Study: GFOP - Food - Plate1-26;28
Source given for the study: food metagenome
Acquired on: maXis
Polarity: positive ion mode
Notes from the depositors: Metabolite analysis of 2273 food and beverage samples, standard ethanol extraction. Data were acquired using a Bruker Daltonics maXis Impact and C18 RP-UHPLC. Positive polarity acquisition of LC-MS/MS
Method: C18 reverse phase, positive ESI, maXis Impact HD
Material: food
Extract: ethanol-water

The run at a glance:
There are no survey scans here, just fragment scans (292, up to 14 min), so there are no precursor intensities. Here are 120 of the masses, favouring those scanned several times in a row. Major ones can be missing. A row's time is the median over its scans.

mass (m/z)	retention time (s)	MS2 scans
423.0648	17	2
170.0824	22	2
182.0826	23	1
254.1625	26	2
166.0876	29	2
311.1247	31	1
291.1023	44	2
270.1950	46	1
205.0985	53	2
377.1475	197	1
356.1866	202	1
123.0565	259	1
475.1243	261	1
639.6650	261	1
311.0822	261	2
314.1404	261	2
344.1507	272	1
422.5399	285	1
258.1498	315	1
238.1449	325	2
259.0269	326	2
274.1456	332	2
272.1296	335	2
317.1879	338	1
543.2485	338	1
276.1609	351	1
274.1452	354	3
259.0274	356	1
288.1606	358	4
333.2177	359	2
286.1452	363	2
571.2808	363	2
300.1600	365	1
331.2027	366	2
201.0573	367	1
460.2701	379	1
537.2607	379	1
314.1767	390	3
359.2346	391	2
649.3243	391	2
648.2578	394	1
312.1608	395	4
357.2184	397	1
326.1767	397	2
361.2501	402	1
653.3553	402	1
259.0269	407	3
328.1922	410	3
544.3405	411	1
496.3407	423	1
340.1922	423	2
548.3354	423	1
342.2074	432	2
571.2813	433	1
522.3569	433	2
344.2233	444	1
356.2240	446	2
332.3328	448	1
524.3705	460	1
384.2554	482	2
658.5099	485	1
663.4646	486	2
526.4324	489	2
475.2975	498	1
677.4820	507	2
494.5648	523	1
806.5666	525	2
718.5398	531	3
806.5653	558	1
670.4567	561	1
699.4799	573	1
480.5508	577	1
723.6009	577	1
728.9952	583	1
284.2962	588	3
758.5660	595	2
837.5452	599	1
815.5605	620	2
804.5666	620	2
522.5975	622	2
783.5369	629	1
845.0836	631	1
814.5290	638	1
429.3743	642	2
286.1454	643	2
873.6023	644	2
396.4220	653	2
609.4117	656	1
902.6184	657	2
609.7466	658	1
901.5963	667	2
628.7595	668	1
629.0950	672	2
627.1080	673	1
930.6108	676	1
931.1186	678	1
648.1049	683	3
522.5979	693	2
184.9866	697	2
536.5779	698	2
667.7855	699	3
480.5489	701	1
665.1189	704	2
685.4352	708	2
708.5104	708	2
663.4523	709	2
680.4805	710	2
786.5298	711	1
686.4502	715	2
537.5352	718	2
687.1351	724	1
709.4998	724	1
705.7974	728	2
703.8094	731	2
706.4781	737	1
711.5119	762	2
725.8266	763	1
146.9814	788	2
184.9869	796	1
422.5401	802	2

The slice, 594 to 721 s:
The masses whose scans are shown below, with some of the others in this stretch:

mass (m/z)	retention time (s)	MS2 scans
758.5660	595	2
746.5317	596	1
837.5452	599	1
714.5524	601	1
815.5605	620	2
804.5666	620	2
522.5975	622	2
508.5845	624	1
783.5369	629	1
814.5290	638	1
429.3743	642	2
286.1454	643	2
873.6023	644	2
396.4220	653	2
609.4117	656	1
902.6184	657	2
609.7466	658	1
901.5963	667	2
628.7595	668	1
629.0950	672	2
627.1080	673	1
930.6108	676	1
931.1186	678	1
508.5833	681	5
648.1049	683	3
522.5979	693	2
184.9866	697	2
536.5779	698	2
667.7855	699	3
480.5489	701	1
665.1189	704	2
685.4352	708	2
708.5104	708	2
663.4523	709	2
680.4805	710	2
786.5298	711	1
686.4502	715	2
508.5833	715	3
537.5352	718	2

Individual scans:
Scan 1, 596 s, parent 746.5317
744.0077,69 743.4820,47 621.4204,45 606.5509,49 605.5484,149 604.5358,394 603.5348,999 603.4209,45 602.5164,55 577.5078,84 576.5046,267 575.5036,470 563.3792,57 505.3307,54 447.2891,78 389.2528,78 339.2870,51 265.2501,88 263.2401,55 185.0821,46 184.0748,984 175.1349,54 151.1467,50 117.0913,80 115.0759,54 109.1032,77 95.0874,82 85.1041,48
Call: Ion formula probably C40H77NO9P+. Another ion of the same compound would help confirm this.
Annotated peaks: 95.0874 C7H11+ | 109.1032 C8H13+ | 115.0759 C6H11O2+ | 117.0913 C6H13O2+ | 175.1349 C9H19O3+ | 184.0748 C5H15NO4P+ | 185.0821 C9H13O4+ | 263.2401 C18H31O+ | 447.2891 C23H44O6P+ | 505.3307 C26H50O7P+ | 563.3792 C29H56O8P+ | 576.5046 C36H66NO4+ | 621.4204 C32H62O9P+

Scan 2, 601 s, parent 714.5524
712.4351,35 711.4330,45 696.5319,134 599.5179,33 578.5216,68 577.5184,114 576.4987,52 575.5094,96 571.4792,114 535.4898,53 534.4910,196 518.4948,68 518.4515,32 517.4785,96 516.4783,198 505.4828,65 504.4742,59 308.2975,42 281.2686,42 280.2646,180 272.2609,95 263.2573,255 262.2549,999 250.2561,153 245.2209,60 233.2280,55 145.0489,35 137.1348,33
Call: A weak lead: HexCer 34:2;O3, C40H75NO9, [M+H]+.
Annotated peaks: 233.2280 C17H29+ | 250.2561 C17H32N+ | 262.2549 C18H32N+ | 272.2609 C16H34NO2+ | 280.2646 C18H34NO+ | 308.2975 C20H38NO+ | 505.4828 C37H61+ | 517.4785 C38H61+ | 518.4948 C34H64NO2+ | 534.4910 C34H64NO3+ | 535.4898 C38H63O+ | 571.4792 C37H63O4+ | 575.5094 C37H67O4+ | 576.4987 C36H66NO4+ | 577.5184 C37H69O4+ | 578.5216 C36H68NO4+

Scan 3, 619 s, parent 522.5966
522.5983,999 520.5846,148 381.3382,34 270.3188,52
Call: Likely formula C36H75N ([M+H]+, ion C36H76N+).

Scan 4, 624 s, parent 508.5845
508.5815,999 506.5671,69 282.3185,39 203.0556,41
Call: Ion formula probably C35H74N+.

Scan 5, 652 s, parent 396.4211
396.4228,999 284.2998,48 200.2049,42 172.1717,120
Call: Tentatively N-octyloctadecanamide, CCCCCCCCCCCCCCCCCC(=O)NCCCCCCCC or a related isomer (C26H53NO, [M+H]+). This scan alone may not settle the call.
Chance of each structure for C26H53NO [M+H]+: N-octyloctadecanamide, CCCCCCCCCCCCCCCCCC(=O)NCCCCCCCC (30%) | N-octadecyloctanamide, CCCCCCCCCCCCCCCCCCNC(=O)CCCCCCC (18%) | 16-methyl-N-octylheptadecanamide, CCCCCCCCNC(=O)CCCCCCCCCCCCCCC(C)C (7%) | other (45%)
Annotated peaks: 172.1717 C10H22NO+ | 396.4228 precursor

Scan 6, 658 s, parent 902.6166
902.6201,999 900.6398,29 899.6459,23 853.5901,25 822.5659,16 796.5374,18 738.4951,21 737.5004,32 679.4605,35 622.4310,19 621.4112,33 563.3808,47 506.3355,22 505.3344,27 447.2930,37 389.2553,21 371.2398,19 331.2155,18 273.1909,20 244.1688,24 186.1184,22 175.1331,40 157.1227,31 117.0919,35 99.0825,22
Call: Ion formula probably C48H89NO12P+. This scan alone may not settle the call.
Annotated peaks: 99.0825 C6H11O+ | 117.0919 C6H13O2+ | 157.1227 C9H17O2+ | 175.1331 C9H19O3+ | 331.2155 C17H31O6+ | 389.2553 C20H37O7+ | 505.3344 C26H50O7P+ | 506.3355 C25H48NO9+ | 679.4605 C35H68O10P+ | 738.4951 C37H73NO11P+ | 796.5374 C40H79NO12P+ | 822.5659 C46H81NO9P+ | 902.6201 precursor

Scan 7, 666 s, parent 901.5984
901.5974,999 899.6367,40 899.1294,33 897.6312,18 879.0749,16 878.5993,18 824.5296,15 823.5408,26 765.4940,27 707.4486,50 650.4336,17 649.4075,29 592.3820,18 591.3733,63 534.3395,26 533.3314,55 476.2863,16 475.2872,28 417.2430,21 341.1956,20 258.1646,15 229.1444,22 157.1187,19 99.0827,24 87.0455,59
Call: Small ions: 99.0827 C6H11O+, 87.0455 C4H7O2+.

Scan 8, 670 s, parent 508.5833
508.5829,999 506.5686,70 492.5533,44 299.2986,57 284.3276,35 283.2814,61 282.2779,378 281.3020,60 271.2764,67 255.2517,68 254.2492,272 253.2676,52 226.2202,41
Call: Ion formula probably C35H74N+. This scan alone may not settle the call.

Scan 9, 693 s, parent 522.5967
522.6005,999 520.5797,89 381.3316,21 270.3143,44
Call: The ion is C36H76N+. This scan alone may not settle the call.

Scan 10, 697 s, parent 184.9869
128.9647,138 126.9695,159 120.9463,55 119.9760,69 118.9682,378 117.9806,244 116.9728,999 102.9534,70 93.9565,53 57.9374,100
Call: Likely inorganic or metal-containing ion.

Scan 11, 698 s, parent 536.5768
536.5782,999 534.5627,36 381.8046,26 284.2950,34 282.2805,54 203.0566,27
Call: Ion formula probably C36H74NO+. This scan alone may not settle the call.

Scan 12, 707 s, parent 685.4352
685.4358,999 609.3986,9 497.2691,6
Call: Ion formula probably C42H63NaO4P+. Another ion of the same compound would help confirm this.

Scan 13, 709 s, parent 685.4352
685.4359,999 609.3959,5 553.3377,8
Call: Ion formula probably C42H63NaO4P+. Another ion of the same compound would help confirm this.

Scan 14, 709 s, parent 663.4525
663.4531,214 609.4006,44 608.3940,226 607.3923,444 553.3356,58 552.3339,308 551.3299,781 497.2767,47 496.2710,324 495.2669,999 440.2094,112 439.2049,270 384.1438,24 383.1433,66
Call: Tris(2,4-di-tert-butylphenyl)phosphate, C42H63O4P, [M+H]+, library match (level 2). SMILES CC(C)(C)c1ccc(OP(=O)(Oc2ccc(C(C)(C)C)cc2C(C)(C)C)Oc2ccc(C(C)(C)C)cc2C(C)(C)C)c(C(C)(C)C)c1 Stereochemistry is not determined. (Organic acids and derivatives / Organic phosphoric acids and derivatives).
Annotated peaks: 383.1433 C22H24O4P+ | 439.2049 C26H32O4P+ | 495.2669 C30H40O4P+ | 551.3299 C34H48O4P+ | 607.3923 C38H56O4P+ loss of C4H8

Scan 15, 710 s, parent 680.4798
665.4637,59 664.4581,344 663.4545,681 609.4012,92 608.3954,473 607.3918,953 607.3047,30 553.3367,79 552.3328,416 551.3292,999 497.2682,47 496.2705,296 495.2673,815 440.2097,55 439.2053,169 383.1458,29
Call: Comes out with scan 14, and together they fit one molecule, C42H63O4P, as [M+H]+ there and [M+NH4]+ here. That would make the ion C42H67NO4P+.
Annotated peaks: 439.2053 C26H32O4P+ | 495.2673 C30H40O4P+ | 551.3292 C34H48O4P+ | 607.3918 C38H56O4P+ loss of C4H11N | 663.4545 C42H64O4P+ loss of NH3 | 664.4581 C41H63NO4P+ loss of CH4

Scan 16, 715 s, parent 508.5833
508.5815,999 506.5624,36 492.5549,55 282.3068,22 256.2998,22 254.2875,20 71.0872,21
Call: Ion formula probably C35H74N+.
Chance of each structure for C35H73N [M+H]+: N-hexadecyl-N-methyloctadecan-1-amine, CCCCCCCCCCCCCCCCCCN(C)CCCCCCCCCCCCCCCC (11%) | other (89%)
Annotated peaks: 71.0872 C5H11+ | 254.2875 C17H36N+ | 256.2998 C17H38N+ | 492.5549 C34H70N+ loss of CH4 | 508.5815 precursor

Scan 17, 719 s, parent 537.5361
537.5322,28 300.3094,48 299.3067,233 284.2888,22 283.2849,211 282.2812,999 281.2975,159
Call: Tentatively N-[2-(hexadecanoylamino)ethyl]hexadecanamide, CCCCCCCCCCCCCCCC(=O)NCCNC(=O)CCCCCCCCCCCCCCC or a related isomer (C34H68N2O2, [M+H]+). Class: Fatty Acyls.
Annotated peaks: 281.2975 C18H37N2+ | 282.2812 C18H36NO+ | 299.3067 C18H39N2O+

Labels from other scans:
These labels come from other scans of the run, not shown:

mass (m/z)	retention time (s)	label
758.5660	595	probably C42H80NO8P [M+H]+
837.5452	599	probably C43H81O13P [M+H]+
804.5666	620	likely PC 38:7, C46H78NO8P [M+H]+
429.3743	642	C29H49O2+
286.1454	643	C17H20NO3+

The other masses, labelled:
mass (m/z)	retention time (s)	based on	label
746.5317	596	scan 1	tentatively C40H77NO9P+
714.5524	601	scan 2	tentatively HexCer 34:2;O3, C40H75NO9 [M+H]+
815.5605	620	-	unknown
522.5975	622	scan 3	probably C36H75N [M+H]+
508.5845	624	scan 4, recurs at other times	tentatively C35H74N+ (perhaps background, or a peak's tail)
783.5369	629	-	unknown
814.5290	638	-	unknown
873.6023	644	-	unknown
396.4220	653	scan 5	tentatively N-octyloctadecanamide or an isomer, C26H53NO [M+H]+, usually a lab contaminant
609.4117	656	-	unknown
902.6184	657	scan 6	tentatively C48H89NO12P+
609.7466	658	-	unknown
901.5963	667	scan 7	unknown
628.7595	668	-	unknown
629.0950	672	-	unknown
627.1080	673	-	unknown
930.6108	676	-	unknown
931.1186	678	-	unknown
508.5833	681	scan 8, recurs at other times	tentatively C35H74N+ (perhaps background, or a peak's tail)
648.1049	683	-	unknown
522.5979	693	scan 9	probably C36H76N+
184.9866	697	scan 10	probably an inorganic or metal-containing ion
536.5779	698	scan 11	tentatively C36H74NO+
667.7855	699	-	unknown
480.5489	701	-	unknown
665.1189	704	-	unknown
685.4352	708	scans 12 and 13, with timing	probably [M+Na]+ of the molecule that gives 663.4523 (putatively Tris(2,4-di-tert-butylphenyl)phosphate), usually a lab contaminant
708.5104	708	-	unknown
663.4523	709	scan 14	putatively Tris(2,4-di-tert-butylphenyl)phosphate, C42H63O4P [M+H]+, usually a lab contaminant
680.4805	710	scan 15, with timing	probably [M+NH4]+ of the molecule that gives 663.4523 (putatively Tris(2,4-di-tert-butylphenyl)phosphate), usually a lab contaminant
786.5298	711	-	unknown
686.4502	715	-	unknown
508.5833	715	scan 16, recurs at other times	tentatively C35H74N+ (perhaps background, or a peak's tail)
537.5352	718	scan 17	tentatively N-[2-(hexadecanoylamino)ethyl]hexadecanamide or an isomer, C34H68N2O2 [M+H]+, usually a lab contaminant

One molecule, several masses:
- At 709 s, 3 masses probably come from one molecule, putatively Tris(2,4-di-tert-butylphenyl)phosphate (C42H63O4P), usually a lab contaminant: 663.4523 [M+H]+, 685.4352 [M+Na]+ and 680.4805 [M+NH4]+.